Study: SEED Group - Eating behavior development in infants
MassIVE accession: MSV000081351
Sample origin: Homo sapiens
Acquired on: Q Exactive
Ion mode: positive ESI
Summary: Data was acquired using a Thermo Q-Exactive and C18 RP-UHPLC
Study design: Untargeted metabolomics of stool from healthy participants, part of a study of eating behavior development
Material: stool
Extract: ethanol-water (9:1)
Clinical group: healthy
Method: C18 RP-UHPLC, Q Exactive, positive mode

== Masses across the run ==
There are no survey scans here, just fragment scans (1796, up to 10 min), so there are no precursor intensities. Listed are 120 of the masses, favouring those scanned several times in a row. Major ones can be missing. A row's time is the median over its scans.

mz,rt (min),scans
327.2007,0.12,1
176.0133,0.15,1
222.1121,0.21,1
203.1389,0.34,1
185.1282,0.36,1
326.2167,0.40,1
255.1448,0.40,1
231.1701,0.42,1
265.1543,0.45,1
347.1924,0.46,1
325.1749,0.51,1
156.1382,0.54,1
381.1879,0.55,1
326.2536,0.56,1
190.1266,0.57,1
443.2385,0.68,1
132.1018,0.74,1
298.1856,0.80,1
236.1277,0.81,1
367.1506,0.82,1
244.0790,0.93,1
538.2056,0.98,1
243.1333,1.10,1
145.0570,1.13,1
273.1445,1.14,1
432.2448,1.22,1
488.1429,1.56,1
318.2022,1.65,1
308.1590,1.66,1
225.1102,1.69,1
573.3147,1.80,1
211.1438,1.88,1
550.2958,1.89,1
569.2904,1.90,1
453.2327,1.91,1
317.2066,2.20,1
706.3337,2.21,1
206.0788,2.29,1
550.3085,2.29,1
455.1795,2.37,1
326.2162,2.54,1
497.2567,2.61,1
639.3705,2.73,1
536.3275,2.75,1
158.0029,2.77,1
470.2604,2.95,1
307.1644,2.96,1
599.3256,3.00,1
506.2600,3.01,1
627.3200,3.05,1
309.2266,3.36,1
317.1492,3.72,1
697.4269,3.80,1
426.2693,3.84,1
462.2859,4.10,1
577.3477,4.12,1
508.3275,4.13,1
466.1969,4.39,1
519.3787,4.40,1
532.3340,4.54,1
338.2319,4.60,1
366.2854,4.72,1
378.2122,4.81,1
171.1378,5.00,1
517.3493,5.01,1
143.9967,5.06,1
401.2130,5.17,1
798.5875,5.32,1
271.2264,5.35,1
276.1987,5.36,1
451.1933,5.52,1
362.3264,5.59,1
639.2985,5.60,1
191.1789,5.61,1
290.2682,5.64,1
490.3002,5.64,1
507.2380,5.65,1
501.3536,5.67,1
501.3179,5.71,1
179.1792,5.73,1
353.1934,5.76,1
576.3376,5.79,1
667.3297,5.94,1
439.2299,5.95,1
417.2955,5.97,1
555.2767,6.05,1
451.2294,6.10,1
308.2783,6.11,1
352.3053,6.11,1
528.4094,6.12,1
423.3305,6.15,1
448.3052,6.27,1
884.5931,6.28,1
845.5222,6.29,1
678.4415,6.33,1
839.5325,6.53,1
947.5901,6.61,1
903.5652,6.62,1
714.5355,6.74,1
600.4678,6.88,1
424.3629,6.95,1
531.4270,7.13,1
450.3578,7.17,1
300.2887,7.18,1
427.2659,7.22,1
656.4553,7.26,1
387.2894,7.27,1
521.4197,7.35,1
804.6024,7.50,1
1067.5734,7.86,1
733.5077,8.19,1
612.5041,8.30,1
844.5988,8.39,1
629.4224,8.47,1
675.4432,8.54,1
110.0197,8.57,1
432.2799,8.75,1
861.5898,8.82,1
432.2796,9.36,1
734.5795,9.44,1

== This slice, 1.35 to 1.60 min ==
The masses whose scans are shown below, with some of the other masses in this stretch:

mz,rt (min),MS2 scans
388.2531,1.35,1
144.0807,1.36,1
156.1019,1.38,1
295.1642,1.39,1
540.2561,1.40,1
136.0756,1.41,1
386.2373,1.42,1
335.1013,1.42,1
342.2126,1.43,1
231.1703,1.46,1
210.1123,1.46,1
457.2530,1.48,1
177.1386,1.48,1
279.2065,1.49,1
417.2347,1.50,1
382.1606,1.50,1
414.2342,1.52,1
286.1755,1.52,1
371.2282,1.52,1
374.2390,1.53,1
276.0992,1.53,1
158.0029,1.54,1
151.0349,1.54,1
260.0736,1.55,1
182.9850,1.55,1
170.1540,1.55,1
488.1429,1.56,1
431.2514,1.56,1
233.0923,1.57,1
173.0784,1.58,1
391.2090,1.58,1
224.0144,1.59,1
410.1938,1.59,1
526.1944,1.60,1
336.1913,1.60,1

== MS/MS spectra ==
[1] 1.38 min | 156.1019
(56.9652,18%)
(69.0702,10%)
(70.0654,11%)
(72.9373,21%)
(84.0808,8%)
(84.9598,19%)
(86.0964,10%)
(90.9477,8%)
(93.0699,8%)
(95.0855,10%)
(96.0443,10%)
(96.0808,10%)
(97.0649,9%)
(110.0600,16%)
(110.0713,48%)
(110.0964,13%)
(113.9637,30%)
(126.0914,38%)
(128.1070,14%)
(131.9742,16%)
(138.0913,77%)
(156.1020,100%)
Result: Ion formula C8H14NO2+; adduct and structure open.
Assigned peaks:
  69.0702 = C5H9+ loss of C3H5NO2
  70.0654 = C4H8N+ loss of C4H6O2
  84.0808 = C5H10N+ loss of C3H4O2
  86.0964 = C5H12N+ loss of C3H2O2
  93.0699 = C7H9+ loss of CH5NO2
  95.0855 = C7H11+ loss of CH3NO2
  96.0443 = C5H6NO+ loss of C3H8O
  96.0808 = C6H10N+ loss of C2H4O2
  97.0649 = C6H9O+ loss of C2H5NO
  110.0600 = C6H8NO+ loss of C2H6O
  110.0964 = C7H12N+ loss of CH2O2
  126.0914 = C7H12NO+ loss of CH2O
  128.1070 = C7H14NO+ loss of CO
  138.0913 = C8H12NO+ loss of H2O
  156.1020 = C8H14NO2+ (precursor)

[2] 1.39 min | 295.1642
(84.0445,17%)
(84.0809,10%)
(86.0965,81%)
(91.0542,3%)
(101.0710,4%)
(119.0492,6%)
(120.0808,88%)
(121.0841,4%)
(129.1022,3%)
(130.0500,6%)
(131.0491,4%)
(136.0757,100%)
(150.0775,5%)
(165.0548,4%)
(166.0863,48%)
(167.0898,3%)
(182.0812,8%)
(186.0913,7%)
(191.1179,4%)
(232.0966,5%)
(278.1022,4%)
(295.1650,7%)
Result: C15H22N2O4, [M+H]+: H-Tyr-Leu-OH or an isomer (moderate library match). CC(C)CC(NC(=O)C(N)Cc1ccc(O)cc1)C(=O)O.
Assigned peaks:
  84.0445 = C4H6NO+
  84.0809 = C5H10N+
  86.0965 = C5H12N+
  91.0542 = C7H7+
  119.0492 = C8H7O+
  120.0808 = C8H10N+
  129.1022 = C6H13N2O+
  136.0757 = C8H10NO+
  166.0863 = C9H12NO2+
  295.1650 = C15H23N2O4+ (precursor)

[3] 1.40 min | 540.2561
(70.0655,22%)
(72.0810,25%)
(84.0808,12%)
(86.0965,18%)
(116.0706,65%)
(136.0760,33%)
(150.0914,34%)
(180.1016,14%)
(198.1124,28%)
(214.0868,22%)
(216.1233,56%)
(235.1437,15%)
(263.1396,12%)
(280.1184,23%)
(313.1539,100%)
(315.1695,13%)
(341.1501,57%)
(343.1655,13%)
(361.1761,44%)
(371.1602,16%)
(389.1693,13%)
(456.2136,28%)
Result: Likely formula C25H37N3O10 ([M+H]+, ion C25H38N3O10+).
Assigned peaks:
  70.0655 = C4H8N+
  72.0810 = C4H10N+
  84.0808 = C5H10N+
  86.0965 = C5H12N+
  116.0706 = C5H10NO2+
  136.0760 = C8H10NO+
  150.0914 = C9H12NO+
  180.1016 = C10H14NO2+
  198.1124 = C10H16NO3+
  214.0868 = C13H12NO2+
  216.1233 = C10H18NO4+
  235.1437 = C13H19N2O2+
  263.1396 = C14H19N2O3+
  280.1184 = C14H18NO5+
  313.1539 = C18H21N2O3+
  315.1695 = C18H23N2O3+
  343.1655 = C19H23N2O4+
  361.1761 = C19H25N2O5+
  389.1693 = C20H25N2O6+
  456.2136 = C24H30N3O6+
Ranked candidates for C25H37N3O10 [M+H]+:
  CC(C)C(NCC(=O)C(O)C(O)C(O)CO)C(=O)NC(Cc1ccc(O)cc1)C(=O)N1CCCC1C(=O)O (in silico): 11%
  CC(C)C(NC(=O)C(Cc1ccc(O)cc1)NCC(=O)C(O)C(O)C(O)CO)C(=O)N1CCCC1C(=O)O (in silico): 6%
  none of these: 83%

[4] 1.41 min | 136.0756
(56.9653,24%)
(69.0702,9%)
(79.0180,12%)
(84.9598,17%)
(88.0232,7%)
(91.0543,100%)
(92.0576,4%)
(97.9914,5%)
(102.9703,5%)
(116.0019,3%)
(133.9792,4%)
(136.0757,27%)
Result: Ion formula C8H10NO+; adduct and structure open. May be an in-source fragment.
Assigned peaks:
  69.0702 = C5H9+ loss of C3HNO
  79.0180 = C5H3O+ loss of C3H7N
  91.0543 = C7H7+ loss of CH3NO
  136.0757 = C8H10NO+ (precursor)

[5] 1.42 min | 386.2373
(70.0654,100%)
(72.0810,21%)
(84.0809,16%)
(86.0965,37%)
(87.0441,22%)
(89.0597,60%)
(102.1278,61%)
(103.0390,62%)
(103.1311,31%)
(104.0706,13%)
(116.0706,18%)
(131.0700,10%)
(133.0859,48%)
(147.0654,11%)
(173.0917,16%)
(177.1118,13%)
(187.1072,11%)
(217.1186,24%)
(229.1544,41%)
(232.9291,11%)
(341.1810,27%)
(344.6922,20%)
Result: Ion formula C16H36NO9+; adduct and structure open. A better scan would help confirm this.
Assigned peaks:
  87.0441 = C4H7O2+
  89.0597 = C4H9O2+
  103.0390 = C4H7O3+
  131.0700 = C6H11O3+
  147.0654 = C6H11O4+
  177.1118 = C8H17O4+
  341.1810 = C14H29O9+ loss of C2H7N

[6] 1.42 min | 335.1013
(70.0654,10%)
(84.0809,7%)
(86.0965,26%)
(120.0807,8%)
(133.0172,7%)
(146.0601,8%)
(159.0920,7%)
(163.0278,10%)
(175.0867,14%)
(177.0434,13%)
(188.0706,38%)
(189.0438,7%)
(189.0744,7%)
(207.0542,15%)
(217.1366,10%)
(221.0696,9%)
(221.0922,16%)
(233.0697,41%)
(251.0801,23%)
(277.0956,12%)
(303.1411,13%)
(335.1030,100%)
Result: Likely metal adduct ion.

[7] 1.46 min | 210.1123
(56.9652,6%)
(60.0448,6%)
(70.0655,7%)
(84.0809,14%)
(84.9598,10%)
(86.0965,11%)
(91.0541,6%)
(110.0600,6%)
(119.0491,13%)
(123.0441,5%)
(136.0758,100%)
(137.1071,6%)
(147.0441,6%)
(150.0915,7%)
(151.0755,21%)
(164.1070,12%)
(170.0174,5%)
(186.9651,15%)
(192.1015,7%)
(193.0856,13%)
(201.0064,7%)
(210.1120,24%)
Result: [M+H]+ of C11H15NO3; best candidate, uncertain: Tyrosine ethyl ester, CCOC(=O)C(N)Cc1ccc(O)cc1.
Assigned peaks:
  60.0448 = C2H6NO+
  70.0655 = C4H8N+
  84.0809 = C5H10N+
  86.0965 = C5H12N+
  91.0541 = C7H7+
  110.0600 = C6H8NO+
  119.0491 = C8H7O+ loss of C3H9NO2
  123.0441 = C7H7O2+ loss of C4H9NO
  136.0758 = C8H10NO+ loss of C3H6O2
  147.0441 = C9H7O2+
  150.0915 = C9H12NO+ loss of C2H4O2
  151.0755 = C9H11O2+ loss of C2H5NO
  164.1070 = C10H14NO+ loss of CH2O2
  192.1015 = C11H14NO2+ loss of H2O
  193.0856 = C11H13O3+ loss of NH3
  210.1120 = C11H16NO3+ (precursor)
Ranked candidates for C11H15NO3 [M+H]+:
  Tyrosine ethyl ester, CCOC(=O)C(N)Cc1ccc(O)cc1: 58%
  none of these: 42%

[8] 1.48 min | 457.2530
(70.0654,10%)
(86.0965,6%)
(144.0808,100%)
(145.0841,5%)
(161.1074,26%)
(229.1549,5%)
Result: Formula candidates: C22H37N2O8+, score 0.25. Small ions: 161.1074 C10H13N2+, 144.0808 C10H10N+, 86.0965 C5H12N+, 70.0654 C4H8N+.

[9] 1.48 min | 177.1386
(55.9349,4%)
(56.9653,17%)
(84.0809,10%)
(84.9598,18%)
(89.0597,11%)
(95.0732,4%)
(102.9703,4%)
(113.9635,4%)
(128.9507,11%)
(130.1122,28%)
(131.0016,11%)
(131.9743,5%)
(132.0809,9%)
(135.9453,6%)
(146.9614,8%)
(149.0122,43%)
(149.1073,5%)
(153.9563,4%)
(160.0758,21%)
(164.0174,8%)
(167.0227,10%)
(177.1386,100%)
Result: Ion formula probably C11H17N2+. This ion alone may not settle the call. Some main peaks are unassigned, so the spectrum may be mixed.

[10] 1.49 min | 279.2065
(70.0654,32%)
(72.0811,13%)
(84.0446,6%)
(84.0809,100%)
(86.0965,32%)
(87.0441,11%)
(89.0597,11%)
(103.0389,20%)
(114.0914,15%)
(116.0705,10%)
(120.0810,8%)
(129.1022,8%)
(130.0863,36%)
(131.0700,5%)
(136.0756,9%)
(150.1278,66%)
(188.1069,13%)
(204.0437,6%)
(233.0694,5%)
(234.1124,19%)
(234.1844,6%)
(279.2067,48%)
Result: Ion formula probably C16H27N2O2+.
Assigned peaks:
  70.0654 = C4H8N+
  72.0811 = C4H10N+
  84.0446 = C4H6NO+
  84.0809 = C5H10N+
  86.0965 = C5H12N+
  87.0441 = C4H7O2+
  114.0914 = C6H12NO+
  116.0705 = C5H10NO2+
  120.0810 = C8H10N+
  129.1022 = C6H13N2O+
  130.0863 = C6H12NO2+
  136.0756 = C8H10NO+
  150.1278 = C10H16N+
  234.1844 = C15H24NO+ loss of CH3NO
  279.2067 = C16H27N2O2+ (precursor)

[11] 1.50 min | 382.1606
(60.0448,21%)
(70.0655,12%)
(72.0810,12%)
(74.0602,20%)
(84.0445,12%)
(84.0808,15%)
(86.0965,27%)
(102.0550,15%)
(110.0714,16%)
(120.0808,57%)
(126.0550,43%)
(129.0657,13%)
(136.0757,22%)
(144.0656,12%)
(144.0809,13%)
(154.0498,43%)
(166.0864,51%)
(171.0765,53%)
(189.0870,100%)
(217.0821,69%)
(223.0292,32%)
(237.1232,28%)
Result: Likely formula C17H23N3O7 ([M+H]+, ion C17H24N3O7+).
Assigned peaks:
  60.0448 = C2H6NO+
  70.0655 = C4H8N+
  72.0810 = C4H10N+
  74.0602 = C3H8NO+
  84.0445 = C4H6NO+
  84.0808 = C5H10N+
  86.0965 = C5H12N+
  102.0550 = C4H8NO2+
  110.0714 = C5H8N3+
  120.0808 = C8H10N+
  126.0550 = C6H8NO2+
  129.0657 = C5H9N2O2+
  136.0757 = C8H10NO+
  144.0656 = C6H10NO3+
  144.0809 = C10H10N+
  154.0498 = C7H8NO3+
  166.0864 = C9H12NO2+
  171.0765 = C7H11N2O3+
  189.0870 = C7H13N2O4+
  217.0821 = C8H13N2O5+
  237.1232 = C12H17N2O3+
Ranked candidates for C17H23N3O7 [M+H]+:
  Ser-Glu-Phe, NC(CO)C(=O)NC(CCC(=O)O)C(=O)NC(Cc1ccccc1)C(=O)O: 48%
  none of these: 52%

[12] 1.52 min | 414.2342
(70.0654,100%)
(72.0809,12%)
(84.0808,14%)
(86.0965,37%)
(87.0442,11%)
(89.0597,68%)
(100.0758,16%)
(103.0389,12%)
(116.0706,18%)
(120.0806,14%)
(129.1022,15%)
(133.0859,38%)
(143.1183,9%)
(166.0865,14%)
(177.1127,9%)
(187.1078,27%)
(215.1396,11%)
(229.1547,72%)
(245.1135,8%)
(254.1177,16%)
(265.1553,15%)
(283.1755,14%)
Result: Ion formula probably C18H32N5O6+.
Assigned peaks:
  70.0654 = C4H8N+
  72.0809 = C4H10N+
  84.0808 = C5H10N+
  86.0965 = C5H12N+
  87.0442 = C4H7O2+
  89.0597 = C4H9O2+
  100.0758 = C5H10NO+
  103.0389 = C4H7O3+
  116.0706 = C5H10NO2+
  120.0806 = C8H10N+
  129.1022 = C6H13N2O+
  143.1183 = C7H15N2O+
  166.0865 = C9H12NO2+
  187.1078 = C8H15N2O3+
  215.1396 = C10H19N2O3+
  229.1547 = C11H21N2O3+
  245.1135 = C10H17N2O5+
  254.1177 = C16H16NO2+
  265.1553 = C14H21N2O3+
  283.1755 = C13H23N4O3+

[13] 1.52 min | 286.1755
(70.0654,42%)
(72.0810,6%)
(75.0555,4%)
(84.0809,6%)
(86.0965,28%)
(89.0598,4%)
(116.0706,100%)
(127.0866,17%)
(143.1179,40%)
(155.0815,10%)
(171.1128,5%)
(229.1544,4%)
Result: Tentatively Ala-Val-Pro, CC(N)C(=O)NC(C(=O)N1CCCC1C(=O)O)C(C)C or a related isomer (C13H23N3O4, [M+H]+). Class: Carboxylic acids and derivatives.
Assigned peaks:
  70.0654 = C4H8N+
  72.0810 = C4H10N+
  84.0809 = C5H10N+
  86.0965 = C5H12N+
  89.0598 = C4H9O2+
  116.0706 = C5H10NO2+
  127.0866 = C6H11N2O+
  143.1179 = C7H15N2O+
  155.0815 = C7H11N2O2+
  171.1128 = C8H15N2O2+
Ranked candidates for C13H23N3O4 [M+H]+:
  Ala-Val-Pro, CC(N)C(=O)NC(C(=O)N1CCCC1C(=O)O)C(C)C: 45%
  Val-Ala-Pro, CC(NC(=O)C(N)C(C)C)C(=O)N1CCCC1C(=O)O: 4%
  CC(C)CC(N)C(=O)NCC(=O)N1CCCC1C(=O)O: 4%
  none of these: 47%

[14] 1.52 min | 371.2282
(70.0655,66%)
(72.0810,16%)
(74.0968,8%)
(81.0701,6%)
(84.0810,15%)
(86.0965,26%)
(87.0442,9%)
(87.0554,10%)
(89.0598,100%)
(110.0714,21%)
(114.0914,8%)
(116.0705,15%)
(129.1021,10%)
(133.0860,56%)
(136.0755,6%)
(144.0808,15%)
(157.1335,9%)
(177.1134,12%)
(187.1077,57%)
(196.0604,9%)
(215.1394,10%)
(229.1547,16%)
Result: Formula candidates: C17H31N4O5+, score 0.51. Top candidate: [M+H]+ of C17H30N4O5. If C17H31N4O5+: fragments: 229.1547 C11H21N2O3+, 215.1394 C10H19N2O3+, 196.0604 C9H10NO4+, 187.1077 C8H15N2O3+, 157.1335 C8H17N2O+, 144.0808 C10H10N+, 136.0755 C8H10NO+, 129.1021 C6H13N2O+, 116.0705 C5H10NO2+, 114.0914 C6H12NO+, 110.0714 C5H8N3+, 87.0554 C3H7N2O+, 87.0442 C4H7O2+, 86.0965 C5H12N+, 84.0810 C5H10N+, 81.0701 C6H9+, 74.0968 C4H12N+, 72.0810 C4H10N+, 70.0655 C4H8N+.

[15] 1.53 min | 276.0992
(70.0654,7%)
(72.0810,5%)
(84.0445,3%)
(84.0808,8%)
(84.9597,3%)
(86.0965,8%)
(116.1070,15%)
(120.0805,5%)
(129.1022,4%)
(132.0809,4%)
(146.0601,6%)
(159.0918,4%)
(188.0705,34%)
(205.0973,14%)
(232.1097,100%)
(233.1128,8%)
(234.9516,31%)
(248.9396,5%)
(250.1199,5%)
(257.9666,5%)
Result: Likely calcium adduct ion: CaC9H20N2O5+.

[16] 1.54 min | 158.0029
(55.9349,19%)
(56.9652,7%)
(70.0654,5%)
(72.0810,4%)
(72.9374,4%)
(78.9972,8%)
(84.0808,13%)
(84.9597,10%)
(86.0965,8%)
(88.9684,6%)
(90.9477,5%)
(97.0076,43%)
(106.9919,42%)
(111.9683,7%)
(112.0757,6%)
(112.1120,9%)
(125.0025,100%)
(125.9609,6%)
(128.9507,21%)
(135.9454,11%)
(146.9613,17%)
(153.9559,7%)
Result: No confident match or formula.

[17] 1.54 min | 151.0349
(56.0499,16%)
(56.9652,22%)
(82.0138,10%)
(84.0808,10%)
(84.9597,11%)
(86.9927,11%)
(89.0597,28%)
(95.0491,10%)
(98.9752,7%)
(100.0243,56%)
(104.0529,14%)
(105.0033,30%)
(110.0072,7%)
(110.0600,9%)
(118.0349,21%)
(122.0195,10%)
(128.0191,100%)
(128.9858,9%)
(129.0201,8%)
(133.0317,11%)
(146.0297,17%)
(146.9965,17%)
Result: Likely magnesium adduct ion: MgC5H7N2O2+. A better scan would help confirm this.

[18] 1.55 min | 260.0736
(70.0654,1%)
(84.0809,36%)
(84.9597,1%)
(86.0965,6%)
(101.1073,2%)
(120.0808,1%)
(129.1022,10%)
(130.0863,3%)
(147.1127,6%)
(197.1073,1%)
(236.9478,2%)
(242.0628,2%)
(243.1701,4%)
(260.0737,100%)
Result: Likely formula C8H15NO7 ([M+Na]+, ion C8H15NNaO7+).
Assigned peaks:
  84.0809 = C5H10N+
  86.0965 = C5H12N+
  130.0863 = C6H12NO2+
  242.0628 = C8H13NNaO6+ loss of H2O
  260.0737 = C8H15NNaO7+ (precursor)
Ranked candidates for C8H15NO7 [M+Na]+:
  CC(NC(=O)C(O)C(O)C(O)CO)C(=O)O (in silico): 17%
  none of these: 83%

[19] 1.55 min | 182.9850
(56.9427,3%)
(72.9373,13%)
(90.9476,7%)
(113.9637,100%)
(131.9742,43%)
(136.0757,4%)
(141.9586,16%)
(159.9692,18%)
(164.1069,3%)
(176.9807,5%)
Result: Likely inorganic or metal-containing ion.

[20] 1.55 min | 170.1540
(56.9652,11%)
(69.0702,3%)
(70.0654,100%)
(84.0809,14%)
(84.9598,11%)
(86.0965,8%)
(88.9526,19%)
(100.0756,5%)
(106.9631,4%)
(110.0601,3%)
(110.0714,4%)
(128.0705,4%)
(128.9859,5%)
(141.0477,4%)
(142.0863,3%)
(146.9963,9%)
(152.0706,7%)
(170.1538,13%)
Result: Likely formula C10H19NO ([M+H]+, ion C10H20NO+).
Assigned peaks:
  70.0654 = C4H8N+
  84.0809 = C5H10N+ loss of C5H10O
  86.0965 = C5H12N+ loss of C5H8O
  100.0756 = C5H10NO+ loss of C5H10
  170.1538 = C10H20NO+ (precursor)

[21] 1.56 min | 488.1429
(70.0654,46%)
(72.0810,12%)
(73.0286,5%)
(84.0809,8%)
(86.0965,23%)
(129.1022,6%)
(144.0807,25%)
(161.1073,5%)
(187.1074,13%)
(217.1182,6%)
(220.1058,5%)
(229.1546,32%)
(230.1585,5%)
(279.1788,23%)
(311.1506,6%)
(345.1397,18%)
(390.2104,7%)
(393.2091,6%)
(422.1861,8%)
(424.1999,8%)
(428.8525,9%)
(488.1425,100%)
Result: Small ions: 161.1073 C10H13N2+, 144.0807 C10H10N+, 129.1022 C6H13N2O+, 86.0965 C5H12N+, 84.0809 C5H10N+, 73.0286 C3H5O2+, 72.0810 C4H10N+, 70.0654 C4H8N+. Commonly read as 86.0965 (leucine or isoleucine immonium), 84.0809 (lysine or pipecolate immonium), 70.0654 (proline immonium), though other structures fit.

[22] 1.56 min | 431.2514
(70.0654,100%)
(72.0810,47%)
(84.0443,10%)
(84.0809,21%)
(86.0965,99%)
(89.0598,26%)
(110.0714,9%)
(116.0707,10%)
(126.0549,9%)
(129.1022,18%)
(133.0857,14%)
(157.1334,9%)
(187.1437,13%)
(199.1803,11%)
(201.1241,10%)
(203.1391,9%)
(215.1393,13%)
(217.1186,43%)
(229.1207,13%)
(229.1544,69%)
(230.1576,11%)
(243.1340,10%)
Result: Ion formula probably C19H35N4O7+.
Assigned peaks:
  70.0654 = C4H8N+
  72.0810 = C4H10N+
  84.0443 = C4H6NO+
  84.0809 = C5H10N+
  86.0965 = C5H12N+
  89.0598 = C4H9O2+
  110.0714 = C5H8N3+
  116.0707 = C5H10NO2+
  126.0549 = C6H8NO2+
  129.1022 = C6H13N2O+
  157.1334 = C8H17N2O+
  187.1437 = C9H19N2O2+
  199.1803 = C11H23N2O+
  201.1241 = C9H17N2O3+
  203.1391 = C9H19N2O3+
  215.1393 = C10H19N2O3+
  217.1186 = C9H17N2O4+
  229.1207 = C13H15N3O+•
  229.1544 = C11H21N2O3+
  243.1340 = C11H19N2O4+

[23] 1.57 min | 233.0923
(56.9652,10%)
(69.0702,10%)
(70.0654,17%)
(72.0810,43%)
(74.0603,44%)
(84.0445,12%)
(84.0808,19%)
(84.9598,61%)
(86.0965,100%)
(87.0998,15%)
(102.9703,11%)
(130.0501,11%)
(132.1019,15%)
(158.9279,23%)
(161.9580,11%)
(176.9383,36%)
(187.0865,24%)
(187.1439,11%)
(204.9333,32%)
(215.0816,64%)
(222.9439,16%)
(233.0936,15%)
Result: Ion formula probably C12H13N2O3+. This ion alone may not settle the call.

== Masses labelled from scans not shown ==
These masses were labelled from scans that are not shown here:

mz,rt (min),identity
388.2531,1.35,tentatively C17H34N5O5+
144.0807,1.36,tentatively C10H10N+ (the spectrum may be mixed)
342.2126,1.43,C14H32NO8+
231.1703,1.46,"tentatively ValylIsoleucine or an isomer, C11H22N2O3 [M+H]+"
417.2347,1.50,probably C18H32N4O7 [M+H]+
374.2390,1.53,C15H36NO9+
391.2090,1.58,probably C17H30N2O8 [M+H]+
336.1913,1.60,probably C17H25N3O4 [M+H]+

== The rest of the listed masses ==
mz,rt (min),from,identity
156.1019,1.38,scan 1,C8H14NO2+
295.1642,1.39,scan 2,"tentatively H-Tyr-Leu-OH or an isomer, C15H22N2O4 [M+H]+"
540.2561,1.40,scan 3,probably C25H37N3O10 [M+H]+
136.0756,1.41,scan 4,C8H10NO+
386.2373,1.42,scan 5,probably C16H36NO9+
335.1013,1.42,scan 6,probably a metal adduct ion
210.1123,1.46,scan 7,"tentatively Tyrosine ethyl ester, C11H15NO3 [M+H]+"
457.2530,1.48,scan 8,no label
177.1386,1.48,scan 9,tentatively C11H17N2+ (the spectrum may be mixed)
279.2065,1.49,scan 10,tentatively C16H27N2O2+
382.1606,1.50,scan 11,probably C17H23N3O7 [M+H]+
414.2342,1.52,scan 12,tentatively C18H32N5O6+
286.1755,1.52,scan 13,"tentatively Ala-Val-Pro or an isomer, C13H23N3O4 [M+H]+"
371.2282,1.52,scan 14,no label
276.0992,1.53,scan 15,probably a calcium adduct ion
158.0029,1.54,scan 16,no label
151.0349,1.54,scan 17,probably a magnesium adduct ion
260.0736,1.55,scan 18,probably C8H15NO7 [M+Na]+
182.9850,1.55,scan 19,probably an inorganic or metal-containing ion
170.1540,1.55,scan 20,probably C10H19NO [M+H]+
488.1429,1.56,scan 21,no label
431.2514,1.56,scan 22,tentatively C19H35N4O7+
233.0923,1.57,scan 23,tentatively C12H13N2O3+
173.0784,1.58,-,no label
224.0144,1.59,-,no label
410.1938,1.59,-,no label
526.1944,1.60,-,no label